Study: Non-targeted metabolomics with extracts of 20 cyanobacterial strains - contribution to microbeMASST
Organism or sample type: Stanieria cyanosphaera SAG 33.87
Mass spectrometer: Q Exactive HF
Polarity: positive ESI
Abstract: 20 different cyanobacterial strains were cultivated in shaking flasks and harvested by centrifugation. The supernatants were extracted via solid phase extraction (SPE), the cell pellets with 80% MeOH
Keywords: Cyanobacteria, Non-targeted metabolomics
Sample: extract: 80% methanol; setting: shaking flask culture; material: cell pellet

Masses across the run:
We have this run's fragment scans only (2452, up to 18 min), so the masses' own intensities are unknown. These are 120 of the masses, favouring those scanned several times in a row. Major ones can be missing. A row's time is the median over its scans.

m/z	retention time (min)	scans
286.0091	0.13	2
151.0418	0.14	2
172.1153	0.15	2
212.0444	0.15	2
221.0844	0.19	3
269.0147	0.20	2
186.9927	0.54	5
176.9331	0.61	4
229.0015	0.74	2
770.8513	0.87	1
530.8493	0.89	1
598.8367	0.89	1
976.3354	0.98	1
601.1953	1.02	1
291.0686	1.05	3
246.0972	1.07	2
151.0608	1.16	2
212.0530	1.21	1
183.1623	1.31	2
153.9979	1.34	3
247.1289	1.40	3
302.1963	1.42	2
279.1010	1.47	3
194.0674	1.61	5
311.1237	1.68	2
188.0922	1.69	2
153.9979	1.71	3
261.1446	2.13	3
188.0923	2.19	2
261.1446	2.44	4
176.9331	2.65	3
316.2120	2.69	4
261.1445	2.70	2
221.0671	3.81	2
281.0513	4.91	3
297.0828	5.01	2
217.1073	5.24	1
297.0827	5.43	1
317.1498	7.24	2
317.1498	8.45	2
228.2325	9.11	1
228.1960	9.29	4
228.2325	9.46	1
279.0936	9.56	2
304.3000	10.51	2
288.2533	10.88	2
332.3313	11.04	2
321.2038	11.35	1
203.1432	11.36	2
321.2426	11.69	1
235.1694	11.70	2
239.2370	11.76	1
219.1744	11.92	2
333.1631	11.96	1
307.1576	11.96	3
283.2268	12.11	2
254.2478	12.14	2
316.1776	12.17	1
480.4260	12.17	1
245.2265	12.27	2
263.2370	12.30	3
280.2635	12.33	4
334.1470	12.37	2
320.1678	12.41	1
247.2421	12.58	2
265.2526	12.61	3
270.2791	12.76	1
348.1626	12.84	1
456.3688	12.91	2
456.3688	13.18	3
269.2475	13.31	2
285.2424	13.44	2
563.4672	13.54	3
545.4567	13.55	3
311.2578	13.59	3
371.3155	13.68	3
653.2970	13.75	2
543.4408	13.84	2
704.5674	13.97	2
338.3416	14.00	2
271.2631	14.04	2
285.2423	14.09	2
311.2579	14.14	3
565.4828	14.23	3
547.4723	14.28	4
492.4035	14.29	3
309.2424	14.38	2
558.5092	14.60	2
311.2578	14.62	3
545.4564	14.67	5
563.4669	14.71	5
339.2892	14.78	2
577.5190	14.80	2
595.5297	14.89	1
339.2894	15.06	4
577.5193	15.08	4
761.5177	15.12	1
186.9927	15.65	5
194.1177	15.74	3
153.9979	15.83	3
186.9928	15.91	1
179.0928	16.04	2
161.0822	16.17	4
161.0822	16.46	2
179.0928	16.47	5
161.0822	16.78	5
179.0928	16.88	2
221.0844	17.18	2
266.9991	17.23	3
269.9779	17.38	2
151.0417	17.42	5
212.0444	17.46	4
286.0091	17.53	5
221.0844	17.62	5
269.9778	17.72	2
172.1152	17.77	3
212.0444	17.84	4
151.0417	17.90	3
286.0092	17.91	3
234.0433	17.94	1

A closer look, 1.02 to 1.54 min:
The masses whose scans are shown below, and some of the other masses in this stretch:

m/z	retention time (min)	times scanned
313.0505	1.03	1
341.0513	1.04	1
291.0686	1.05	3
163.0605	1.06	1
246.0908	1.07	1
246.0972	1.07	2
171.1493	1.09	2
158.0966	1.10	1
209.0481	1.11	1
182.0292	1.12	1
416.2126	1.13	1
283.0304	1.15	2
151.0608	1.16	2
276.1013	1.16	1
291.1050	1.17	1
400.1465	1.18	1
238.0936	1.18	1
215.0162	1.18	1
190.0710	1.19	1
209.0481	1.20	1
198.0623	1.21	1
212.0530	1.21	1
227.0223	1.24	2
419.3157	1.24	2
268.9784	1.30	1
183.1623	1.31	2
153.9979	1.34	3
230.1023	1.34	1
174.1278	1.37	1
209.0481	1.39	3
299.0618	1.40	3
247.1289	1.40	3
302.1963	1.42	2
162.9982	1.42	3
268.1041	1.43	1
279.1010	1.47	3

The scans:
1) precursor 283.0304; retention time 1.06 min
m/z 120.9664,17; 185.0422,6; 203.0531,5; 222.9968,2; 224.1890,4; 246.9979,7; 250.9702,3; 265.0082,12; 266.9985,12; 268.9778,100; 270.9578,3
Reads as inorganic or metal-containing ion. (p = 0.80)

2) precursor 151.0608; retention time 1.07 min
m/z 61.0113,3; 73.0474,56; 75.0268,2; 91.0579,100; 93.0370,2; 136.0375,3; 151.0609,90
Best ion formula, uncertain: C6H15S2+. (p = 0.59).
Annotated peaks:
  151.0609 precursor
  91.0579 C4H11S+
Possible structures for C6H15S2 [M]+ (probability):
  CCC[S+](C)CCS (in silico) (17%)
  none of these (83%)

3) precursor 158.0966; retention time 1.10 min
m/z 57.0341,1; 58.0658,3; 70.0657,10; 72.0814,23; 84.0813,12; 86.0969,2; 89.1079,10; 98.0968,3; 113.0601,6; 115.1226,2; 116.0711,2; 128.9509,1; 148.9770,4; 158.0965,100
Best ion formula, uncertain: C11H12N+.

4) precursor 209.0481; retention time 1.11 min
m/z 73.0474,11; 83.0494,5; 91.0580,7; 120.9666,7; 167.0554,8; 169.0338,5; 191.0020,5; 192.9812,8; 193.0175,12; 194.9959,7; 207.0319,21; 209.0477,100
Reads as siloxane background ion. (p = 0.95)

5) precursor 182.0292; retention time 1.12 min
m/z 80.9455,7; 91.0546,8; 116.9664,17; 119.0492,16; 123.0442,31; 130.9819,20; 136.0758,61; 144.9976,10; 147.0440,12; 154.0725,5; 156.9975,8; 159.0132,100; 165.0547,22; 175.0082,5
Reads as inorganic or metal-containing ion. A better scan would help confirm this. (p = 0.78)

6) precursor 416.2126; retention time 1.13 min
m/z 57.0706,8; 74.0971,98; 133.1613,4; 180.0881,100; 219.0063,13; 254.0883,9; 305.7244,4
Small ions: 74.0971 C4H12N+, 57.0706 C4H9+. No confident formula. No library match.

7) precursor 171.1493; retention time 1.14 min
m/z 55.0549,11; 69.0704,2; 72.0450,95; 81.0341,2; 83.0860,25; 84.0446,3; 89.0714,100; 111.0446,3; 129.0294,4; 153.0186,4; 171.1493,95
C9H19N2O+; most likely C9H18N2O as [M+H]+. No structure assigned. (p = 0.89).
Annotated peaks:
  171.1493 precursor
  89.0714 C3H9N2O+
  83.0860 C6H11+
  72.0450 C3H6NO+
  55.0549 C4H7+
Possible structures for C9H18N2O [M+H]+ (probability):
  3-Cyclohexyl-1,1-dimethylurea, CN(C)C(=O)NC1CCCCC1 (28%)
  none of these (72%)

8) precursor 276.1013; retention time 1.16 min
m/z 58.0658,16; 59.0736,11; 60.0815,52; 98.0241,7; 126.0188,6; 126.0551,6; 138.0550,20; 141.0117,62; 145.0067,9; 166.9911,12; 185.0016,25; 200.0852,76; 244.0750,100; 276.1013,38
Neutral losses: CH4O to 244.0750. Small ions: 138.0550 C7H8NO2+, 126.0551 C6H8NO2+, 126.0188 C5H4NO3+, 98.0241 C4H4NO2+, 60.0815 C3H10N+. No confident formula. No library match.

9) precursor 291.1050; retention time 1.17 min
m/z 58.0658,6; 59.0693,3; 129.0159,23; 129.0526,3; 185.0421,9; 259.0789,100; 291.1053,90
Neutral losses: CH4O to 259.0789. Small ions: 58.0658 C3H8N+. Tentative formulas, best first: C10H20NaO8+, score 0.49; C16H19O3S+, score 0.37. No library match.

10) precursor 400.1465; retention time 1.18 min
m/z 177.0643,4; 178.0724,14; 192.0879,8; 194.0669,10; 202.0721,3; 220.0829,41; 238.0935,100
C15H22N5O8+; most likely C15H21N5O8 as [M+H]+. No structure assigned. (p = 0.99).
Possible structures for C15H21N5O8 [M+H]+ (probability):
  biopterin-a-glucoside, CC(OC1OC(CO)C(O)C(O)C1O)C(O)c1cnc2nc(N)[nH]c(=O)c2n1 (13%)
  none of these (87%)

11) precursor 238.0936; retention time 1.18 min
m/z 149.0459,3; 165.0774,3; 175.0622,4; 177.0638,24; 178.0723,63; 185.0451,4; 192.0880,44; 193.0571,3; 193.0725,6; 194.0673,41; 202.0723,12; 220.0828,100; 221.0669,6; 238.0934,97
The ion is C9H12N5O3+. (p = 1.00). Class: Pteridines and derivatives.
Annotated peaks:
  238.0934 precursor
  221.0669 C9H9N4O3+
  220.0828 C9H10N5O2+
  202.0723 C9H8N5O+
  194.0673 C7H8N5O2+
  193.0725 C8H9N4O2+
  192.0880 C8H10N5O+
  178.0723 C7H8N5O+

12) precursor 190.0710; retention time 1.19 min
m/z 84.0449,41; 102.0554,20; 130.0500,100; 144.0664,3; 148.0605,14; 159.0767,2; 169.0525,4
[M+H]+ of N-acetyl-dl-glutamic acid (C7H11NO5); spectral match. CC(O)=NC(CCC(=O)O)C(=O)O.
Annotated peaks:
  148.0605 C5H10NO4+
  144.0664 C6H10NO3+
  130.0500 C5H8NO3+ from *CC(N=C(C)O)C(=O)O
  102.0554 C4H8NO2+
  84.0449 C4H6NO+

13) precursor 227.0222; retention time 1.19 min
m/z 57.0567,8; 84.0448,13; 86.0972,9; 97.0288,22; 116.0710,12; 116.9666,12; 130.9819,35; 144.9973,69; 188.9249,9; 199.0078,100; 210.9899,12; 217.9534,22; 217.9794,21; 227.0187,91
Small ions: 97.0288 C5H5O2+, 84.0448 C4H6NO+. No confident formula. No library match.

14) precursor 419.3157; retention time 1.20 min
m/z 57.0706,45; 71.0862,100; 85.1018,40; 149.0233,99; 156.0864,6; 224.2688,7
Small ions: 149.0233 C8H5O3+, 85.1018 C6H13+, 71.0862 C5H11+. Commonly read as 149.0233 (phthalate), though other structures fit. No confident formula. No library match.

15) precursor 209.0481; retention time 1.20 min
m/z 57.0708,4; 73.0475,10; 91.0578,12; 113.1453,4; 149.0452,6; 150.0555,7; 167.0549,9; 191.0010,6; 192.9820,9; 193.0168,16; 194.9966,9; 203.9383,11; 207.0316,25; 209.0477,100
Reads as siloxane background ion. (p = 0.95)

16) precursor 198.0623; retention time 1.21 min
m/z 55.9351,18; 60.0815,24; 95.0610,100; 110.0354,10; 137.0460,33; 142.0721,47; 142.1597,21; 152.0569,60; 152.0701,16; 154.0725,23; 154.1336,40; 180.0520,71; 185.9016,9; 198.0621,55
C6H8N5O3+; most likely C6H7N5O3 as [M+H]+. No structure assigned. (p = 0.86).
Annotated peaks:
  198.0621 precursor
  180.0520 C6H6N5O2+
  154.0725 C5H8N5O+
  152.0569 C5H6N5O+
  137.0460 C5H5N4O+
  110.0354 C4H4N3O+
  95.0610 C5H7N2+
Possible structures for C6H7N5O3 [M+H]+ (probability):
  Nc1nc(CC(=O)O)nc(NC=O)n1 (in silico) (12%)
  (2,6-diamino-5-formamidopyrimidin-4-yl) formate, Nc1nc(N)c(NC=O)c(OC=O)n1 (6%)
  none of these (82%)

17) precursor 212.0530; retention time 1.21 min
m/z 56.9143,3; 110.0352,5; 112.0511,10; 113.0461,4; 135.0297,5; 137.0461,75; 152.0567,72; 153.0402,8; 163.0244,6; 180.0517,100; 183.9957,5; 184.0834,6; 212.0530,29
Elutes with scan 12, and the two masses fit one molecule, C7H11NO5, as [M+H]+ there and [M+Na]+ here. So this ion is probably C7H11NNaO5+.
Annotated peaks:
  212.0530 precursor
  152.0567 C4H10NO5+
  135.0297 C4H7O5+

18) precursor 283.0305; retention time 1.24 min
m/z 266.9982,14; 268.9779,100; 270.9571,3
Reads as inorganic or metal-containing ion. (p = 0.80)

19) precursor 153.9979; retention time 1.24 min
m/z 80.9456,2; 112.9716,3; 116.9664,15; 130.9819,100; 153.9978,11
Reads as inorganic or metal-containing ion. (p = 0.80)

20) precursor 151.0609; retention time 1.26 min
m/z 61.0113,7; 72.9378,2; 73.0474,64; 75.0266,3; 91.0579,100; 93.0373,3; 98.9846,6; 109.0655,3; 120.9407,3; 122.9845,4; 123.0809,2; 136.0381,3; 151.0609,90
Best ion formula, uncertain: C6H15S2+. (p = 0.65).
Annotated peaks:
  151.0609 precursor
  91.0579 C4H11S+
  61.0113 C2H5S+
Possible structures for C6H15S2 [M]+ (probability):
  CC[S+](CC)CCS (in silico) (20%)
  none of these (80%)

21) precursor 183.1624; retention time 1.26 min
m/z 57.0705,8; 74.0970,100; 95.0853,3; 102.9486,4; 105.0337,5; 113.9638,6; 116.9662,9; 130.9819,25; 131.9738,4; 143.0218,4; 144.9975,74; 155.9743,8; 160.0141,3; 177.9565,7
Small ions: 74.0970 C4H12N+. No confident formula. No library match.

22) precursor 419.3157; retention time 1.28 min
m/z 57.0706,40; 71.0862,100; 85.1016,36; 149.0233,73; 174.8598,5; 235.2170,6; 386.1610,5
Small ions: 85.1016 C6H13+, 71.0862 C5H11+. No confident formula. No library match.

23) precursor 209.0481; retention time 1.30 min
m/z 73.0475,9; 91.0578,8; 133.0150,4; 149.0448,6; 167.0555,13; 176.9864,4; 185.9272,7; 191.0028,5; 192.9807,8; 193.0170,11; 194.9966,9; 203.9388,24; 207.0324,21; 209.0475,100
Reads as siloxane background ion. A better scan would help confirm this. (p = 0.93)

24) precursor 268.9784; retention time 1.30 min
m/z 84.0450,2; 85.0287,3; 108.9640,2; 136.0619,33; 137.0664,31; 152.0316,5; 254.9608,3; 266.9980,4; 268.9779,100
No confident formula. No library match.

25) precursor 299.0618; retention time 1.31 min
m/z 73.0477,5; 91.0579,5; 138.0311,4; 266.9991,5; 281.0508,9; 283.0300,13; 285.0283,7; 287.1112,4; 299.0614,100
Reads as metal adduct ion. (p = 0.52)

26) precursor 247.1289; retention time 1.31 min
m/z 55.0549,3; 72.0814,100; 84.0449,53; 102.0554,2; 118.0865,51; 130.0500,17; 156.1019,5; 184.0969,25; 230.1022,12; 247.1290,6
Likely gamma-glutamylvaline, CC(C)C(NC(=O)CCC(N)C(=O)O)C(=O)O (C10H18N2O5, [M+H]+). (p = 0.71).
Annotated peaks:
  247.1290 precursor
  230.1022 C10H16NO5+
  184.0969 C9H14NO3+
  156.1019 C8H14NO2+
  130.0500 C5H8NO3+ from *C(=O)CCC(N)C(=O)O
  118.0865 C5H12NO2+ from *NC(C(=O)O)C(C)C
  84.0449 C4H6NO+
  72.0814 C4H10N+ valine immonium
Possible structures for C10H18N2O5 [M+H]+ (probability):
  gamma-glutamylvaline, CC(C)C(NC(=O)CCC(N)C(=O)O)C(=O)O (71%)
  2-amino-5-[[(1S)-1-carboxybutyl]amino]-5-oxopentanoic acid, CCCC(NC(=O)CCC(N)C(=O)O)C(=O)O (4%)
  none of these (25%)

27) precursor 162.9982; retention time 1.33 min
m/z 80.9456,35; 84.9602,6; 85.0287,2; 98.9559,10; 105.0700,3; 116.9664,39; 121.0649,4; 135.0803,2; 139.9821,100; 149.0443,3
Reads as inorganic or metal-containing ion. (p = 0.80)

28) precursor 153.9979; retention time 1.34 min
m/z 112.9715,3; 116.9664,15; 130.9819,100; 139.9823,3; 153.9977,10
Reads as inorganic or metal-containing ion. (p = 0.80)

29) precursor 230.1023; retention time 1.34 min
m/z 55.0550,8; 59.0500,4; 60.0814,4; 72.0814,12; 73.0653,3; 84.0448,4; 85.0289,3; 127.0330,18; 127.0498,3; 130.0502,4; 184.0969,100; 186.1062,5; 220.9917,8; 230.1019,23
Appears at about the same time as scan 26, and together they fit one molecule, C10H18N2O5, as [M+H]+ there and [M+H-NH3]+ here. That would make the ion C10H16NO5+.
Annotated peaks:
  230.1019 precursor
  184.0969 C9H14NO3+
  72.0814 C4H10N+
  60.0814 C3H10N+
  59.0500 C3H7O+
  55.0550 C4H7+
Possible structures for C10H15NO5 [M+H]+ (probability):
  CC(C)C(C(=O)O)N1C(=O)CCC1C(=O)O (in silico) (16%)
  CC(C)C(C(=O)O)N1CC(C(=O)O)CC1=O (5%)
  none of these (79%)

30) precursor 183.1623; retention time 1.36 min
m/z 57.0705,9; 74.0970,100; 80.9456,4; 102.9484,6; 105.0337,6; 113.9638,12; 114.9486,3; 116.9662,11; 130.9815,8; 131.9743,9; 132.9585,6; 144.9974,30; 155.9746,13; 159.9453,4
Small ions: 74.0970 C4H12N+. No confident formula. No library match.

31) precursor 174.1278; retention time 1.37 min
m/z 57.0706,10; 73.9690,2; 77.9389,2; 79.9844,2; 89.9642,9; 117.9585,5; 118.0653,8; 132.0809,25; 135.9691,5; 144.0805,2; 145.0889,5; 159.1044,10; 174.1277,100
Tentatively 2,2,4-Trimethyl-1,2-dihydroquinoline, CC1=CC(C)(C)Nc2ccccc21 (C12H15N, [M+H]+). (p = 0.60).
Annotated peaks:
  174.1277 precursor
  159.1044 C11H13N+•
  145.0889 C10H11N+•
  144.0805 C10H10N+
  132.0809 C9H10N+
  118.0653 C8H8N+
  57.0706 C4H9+
Possible structures for C12H15N [M+H]+ (probability):
  2,2,4-Trimethyl-1,2-dihydroquinoline, CC1=CC(C)(C)Nc2ccccc21 (60%)
  3-tert-butyl-1H-indole, CC(C)(C)c1c[nH]c2ccccc12 (6%)
  2-tert-butyl-3H-indole, CC(C)(C)C1=Nc2ccccc2C1 (4%)
  none of these (30%)

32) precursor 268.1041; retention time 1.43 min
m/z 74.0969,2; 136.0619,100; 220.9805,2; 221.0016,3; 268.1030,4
C10H14N5O4+; most likely C10H13N5O4 as [M+H]+. No structure assigned. (p = 0.95). Class: Purine nucleosides.
Annotated peaks:
  268.1030 precursor
  136.0619 C5H6N5+
Possible structures for C10H13N5O4 [M+H]+ (probability):
  Adenosine, Nc1ncnc2c1ncn2C1OC(CO)C(O)C1O (33%)
  2-(hydroxymethyl)-5-(2-imino-1H-purin-9-yl)oxolane-3,4-diol, N=c1nc2c(c[nH]1)ncn2C1OC(CO)C(O)C1O (8%)
  none of these (59%)

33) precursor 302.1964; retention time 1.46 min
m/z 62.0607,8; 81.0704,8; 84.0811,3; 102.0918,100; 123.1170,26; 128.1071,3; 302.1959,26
Tentatively CC1(C)CC(OC(=O)CCC(=O)O)CC(C)(C)N1CCO (C15H27NO5, [M+H]+). (p = 0.65).
Annotated peaks:
  302.1959 precursor
  123.1170 C9H15+
  102.0918 C5H12NO+
  81.0704 C6H9+
  62.0607 C2H8NO+
Possible structures for C15H27NO5 [M+H]+ (probability):
  CC1(C)CC(OC(=O)CCC(=O)O)CC(C)(C)N1CCO (65%)
  CC1(C)CC(O)CC(C)(C)N1CCOC(=O)CCC(=O)O (5%)
  CCON1C(C)(C)CC(OC(=O)CCC(=O)O)CC1(C)C (4%)
  CC(O)N1C(C)(C)CC(OC(=O)CCC(=O)O)CC1(C)C (3%)
  none of these (23%)

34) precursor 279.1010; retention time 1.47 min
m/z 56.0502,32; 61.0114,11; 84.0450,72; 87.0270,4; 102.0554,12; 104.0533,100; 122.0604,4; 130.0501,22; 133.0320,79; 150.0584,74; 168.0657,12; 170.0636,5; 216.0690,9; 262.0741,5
Neutral formula C10H18N2O5S ([M+H]+); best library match gamma-Glutamylmethionine, SMILES CSCCC(N=C(O)CCC(N)C(=O)O)C(=O)O. (Organic acids and derivatives > Carboxylic acids and derivatives).
Annotated peaks:
  216.0690 C9H14NO3S+
  170.0636 C8H12NOS+
  168.0657 C8H10NO3+
  150.0584 C5H12NO2S+
  133.0320 C5H9O2S+ from *C(CCSC)C(=O)O
  130.0501 C5H8NO3+
  122.0604 C7H8NO+
  104.0533 C4H10NS+
  102.0554 C4H8NO2+ from *CCC(N)C(=O)O
  87.0270 C4H7S+
  84.0450 C4H6NO+
  61.0114 C2H5S+
  56.0502 C3H6N+

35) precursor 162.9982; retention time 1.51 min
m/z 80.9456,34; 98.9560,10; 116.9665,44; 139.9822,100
Reads as inorganic or metal-containing ion. (p = 0.80)

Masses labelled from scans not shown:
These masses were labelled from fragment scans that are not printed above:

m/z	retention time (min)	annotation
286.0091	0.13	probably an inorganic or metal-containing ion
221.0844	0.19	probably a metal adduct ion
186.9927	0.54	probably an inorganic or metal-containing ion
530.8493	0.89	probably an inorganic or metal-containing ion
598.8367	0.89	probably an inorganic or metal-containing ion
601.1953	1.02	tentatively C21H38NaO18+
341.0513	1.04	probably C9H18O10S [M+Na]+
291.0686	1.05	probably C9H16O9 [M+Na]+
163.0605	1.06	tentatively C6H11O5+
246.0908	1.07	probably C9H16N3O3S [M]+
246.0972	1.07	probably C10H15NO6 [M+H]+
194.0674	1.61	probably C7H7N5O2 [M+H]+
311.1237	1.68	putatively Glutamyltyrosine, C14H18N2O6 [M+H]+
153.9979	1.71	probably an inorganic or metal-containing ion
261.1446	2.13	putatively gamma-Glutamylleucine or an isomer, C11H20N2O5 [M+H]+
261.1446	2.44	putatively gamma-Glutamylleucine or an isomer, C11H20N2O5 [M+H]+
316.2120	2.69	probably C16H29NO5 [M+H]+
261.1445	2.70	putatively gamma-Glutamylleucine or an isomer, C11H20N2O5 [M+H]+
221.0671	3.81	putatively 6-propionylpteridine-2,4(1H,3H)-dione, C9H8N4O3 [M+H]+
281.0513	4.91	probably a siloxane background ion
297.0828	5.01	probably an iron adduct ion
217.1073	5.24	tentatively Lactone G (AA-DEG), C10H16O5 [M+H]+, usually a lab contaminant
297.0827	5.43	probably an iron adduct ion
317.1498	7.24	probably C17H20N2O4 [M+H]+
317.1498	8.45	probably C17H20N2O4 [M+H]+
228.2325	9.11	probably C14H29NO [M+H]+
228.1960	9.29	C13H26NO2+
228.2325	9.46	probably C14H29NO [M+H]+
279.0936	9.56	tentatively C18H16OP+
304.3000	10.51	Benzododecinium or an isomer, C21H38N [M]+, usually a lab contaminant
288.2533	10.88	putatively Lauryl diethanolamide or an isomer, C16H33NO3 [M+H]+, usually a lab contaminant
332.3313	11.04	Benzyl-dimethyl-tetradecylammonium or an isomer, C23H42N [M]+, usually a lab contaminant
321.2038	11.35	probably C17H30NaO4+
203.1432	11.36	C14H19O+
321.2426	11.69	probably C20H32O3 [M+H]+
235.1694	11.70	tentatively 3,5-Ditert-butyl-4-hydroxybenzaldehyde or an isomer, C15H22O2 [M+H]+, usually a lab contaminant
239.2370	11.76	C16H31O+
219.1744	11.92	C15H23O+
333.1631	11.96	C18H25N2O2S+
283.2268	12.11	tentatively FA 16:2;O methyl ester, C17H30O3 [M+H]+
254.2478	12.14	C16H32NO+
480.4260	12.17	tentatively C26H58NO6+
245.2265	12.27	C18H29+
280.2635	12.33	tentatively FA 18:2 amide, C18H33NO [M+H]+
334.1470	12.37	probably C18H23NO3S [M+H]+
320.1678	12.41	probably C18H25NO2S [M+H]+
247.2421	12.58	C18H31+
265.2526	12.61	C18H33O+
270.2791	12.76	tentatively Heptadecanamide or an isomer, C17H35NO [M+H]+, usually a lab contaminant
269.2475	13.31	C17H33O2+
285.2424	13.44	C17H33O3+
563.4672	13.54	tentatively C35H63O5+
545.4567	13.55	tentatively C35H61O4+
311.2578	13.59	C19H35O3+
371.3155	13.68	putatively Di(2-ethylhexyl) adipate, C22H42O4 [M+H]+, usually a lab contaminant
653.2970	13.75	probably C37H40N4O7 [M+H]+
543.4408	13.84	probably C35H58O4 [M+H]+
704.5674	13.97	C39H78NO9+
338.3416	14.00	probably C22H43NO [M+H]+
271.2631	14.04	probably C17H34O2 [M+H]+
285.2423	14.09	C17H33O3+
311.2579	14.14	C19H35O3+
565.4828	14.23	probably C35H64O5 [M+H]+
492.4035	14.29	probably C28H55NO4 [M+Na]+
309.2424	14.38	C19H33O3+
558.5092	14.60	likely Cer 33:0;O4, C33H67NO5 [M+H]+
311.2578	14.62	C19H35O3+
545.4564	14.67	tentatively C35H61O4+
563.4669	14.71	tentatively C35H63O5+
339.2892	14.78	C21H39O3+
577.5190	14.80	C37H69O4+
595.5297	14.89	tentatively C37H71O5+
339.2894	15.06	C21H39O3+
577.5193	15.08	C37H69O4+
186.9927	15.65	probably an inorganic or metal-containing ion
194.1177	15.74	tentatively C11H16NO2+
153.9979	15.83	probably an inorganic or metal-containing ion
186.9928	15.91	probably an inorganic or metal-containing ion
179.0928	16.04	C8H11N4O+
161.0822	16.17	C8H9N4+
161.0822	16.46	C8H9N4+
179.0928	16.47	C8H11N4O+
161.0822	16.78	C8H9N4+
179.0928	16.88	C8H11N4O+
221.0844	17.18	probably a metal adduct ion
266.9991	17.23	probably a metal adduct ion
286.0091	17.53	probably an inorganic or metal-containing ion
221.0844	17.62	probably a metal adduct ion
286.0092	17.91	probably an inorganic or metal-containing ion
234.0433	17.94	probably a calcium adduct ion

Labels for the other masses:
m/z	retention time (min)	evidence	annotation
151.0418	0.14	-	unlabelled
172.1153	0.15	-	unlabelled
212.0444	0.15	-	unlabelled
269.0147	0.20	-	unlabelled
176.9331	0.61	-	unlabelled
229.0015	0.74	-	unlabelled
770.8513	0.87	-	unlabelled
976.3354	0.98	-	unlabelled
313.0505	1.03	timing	probably [M+2Na-H]+ of the molecule that gives 291.0686 (C9H16O9)
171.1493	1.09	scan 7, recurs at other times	probably C9H18N2O [M+H]+ (perhaps background, or a peak's tail)
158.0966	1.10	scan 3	tentatively C11H12N+
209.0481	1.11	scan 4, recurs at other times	probably a siloxane background ion (perhaps background, or a peak's tail)
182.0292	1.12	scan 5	probably an inorganic or metal-containing ion
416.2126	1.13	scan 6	unlabelled
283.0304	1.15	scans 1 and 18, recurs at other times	probably an inorganic or metal-containing ion (perhaps background, or a peak's tail)
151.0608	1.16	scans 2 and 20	tentatively C6H15S2+
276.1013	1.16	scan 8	unlabelled
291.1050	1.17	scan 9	unlabelled
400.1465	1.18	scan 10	probably C15H21N5O8 [M+H]+
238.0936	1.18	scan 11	C9H12N5O3+
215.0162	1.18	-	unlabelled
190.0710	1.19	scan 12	putatively N-acetyl-dl-glutamic acid, C7H11NO5 [M+H]+
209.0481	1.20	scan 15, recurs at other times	probably a siloxane background ion (perhaps background, or a peak's tail)
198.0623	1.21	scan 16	probably C6H7N5O3 [M+H]+
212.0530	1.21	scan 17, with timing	probably [M+Na]+ of the molecule that gives 190.0710 (putatively N-acetyl-dl-glutamic acid)
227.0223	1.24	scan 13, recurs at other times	unlabelled (perhaps background, or a peak's tail)
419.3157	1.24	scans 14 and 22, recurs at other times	unlabelled (perhaps background, or a peak's tail)
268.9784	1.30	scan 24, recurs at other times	unlabelled (perhaps background, or a peak's tail)
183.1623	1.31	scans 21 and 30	unlabelled
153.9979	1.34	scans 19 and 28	probably an inorganic or metal-containing ion
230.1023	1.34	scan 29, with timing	probably [M+H-NH3]+ of the molecule that gives 247.1289 (likely gamma-glutamylvaline)
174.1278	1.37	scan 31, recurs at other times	tentatively 2,2,4-Trimethyl-1,2-dihydroquinoline, C12H15N [M+H]+, usually a lab contaminant (perhaps background, or a peak's tail)
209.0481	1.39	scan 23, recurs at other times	probably a siloxane background ion (perhaps background, or a peak's tail)
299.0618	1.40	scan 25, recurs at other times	probably a metal adduct ion (perhaps background, or a peak's tail)
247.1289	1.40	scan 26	likely gamma-glutamylvaline, C10H18N2O5 [M+H]+
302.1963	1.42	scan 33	tentatively CC1(C)CC(OC(=O)CCC(=O)O)CC(C)(C)N1CCO, C15H27NO5 [M+H]+, usually a lab contaminant
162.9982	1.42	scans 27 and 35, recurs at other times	probably an inorganic or metal-containing ion (perhaps background, or a peak's tail)
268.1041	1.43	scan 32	probably C10H13N5O4 [M+H]+
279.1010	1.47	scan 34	putatively gamma-Glutamylmethionine, C10H18N2O5S [M+H]+
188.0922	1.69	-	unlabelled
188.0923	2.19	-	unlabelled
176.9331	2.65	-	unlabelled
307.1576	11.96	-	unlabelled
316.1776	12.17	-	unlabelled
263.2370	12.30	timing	probably [M+H-NH3]+ of the molecule that gives 280.2635 (tentatively FA 18:2 amide)
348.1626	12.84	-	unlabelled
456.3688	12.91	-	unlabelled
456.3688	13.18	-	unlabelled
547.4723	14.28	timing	probably [M+H-H2O]+ of the molecule that gives 565.4828 (C35H64O5)
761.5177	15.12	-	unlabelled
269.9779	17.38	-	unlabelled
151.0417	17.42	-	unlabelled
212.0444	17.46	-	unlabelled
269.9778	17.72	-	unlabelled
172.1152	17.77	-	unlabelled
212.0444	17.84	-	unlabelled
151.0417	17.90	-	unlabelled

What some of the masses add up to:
- At 1.05 min, 2 masses probably come from one molecule, C9H16O9: 291.0686 [M+Na]+ and 313.0505 [M+2Na-H]+.
- At 1.19 min, 2 masses probably come from one molecule, putatively N-acetyl-dl-glutamic acid (C7H11NO5): 190.0710 [M+H]+ and 212.0530 [M+Na]+.
- At 1.40 min, 2 masses probably come from one molecule, likely gamma-glutamylvaline (C10H18N2O5): 247.1289 [M+H]+ and 230.1023 [M+H-NH3]+.
- At 12.33 min, 2 masses probably come from one molecule, tentatively FA 18:2 amide (C18H33NO): 280.2635 [M+H]+ and 263.2370 [M+H-NH3]+.
- At 14.23 min, 2 masses probably come from one molecule, C35H64O5: 565.4828 [M+H]+ and 547.4723 [M+H-H2O]+.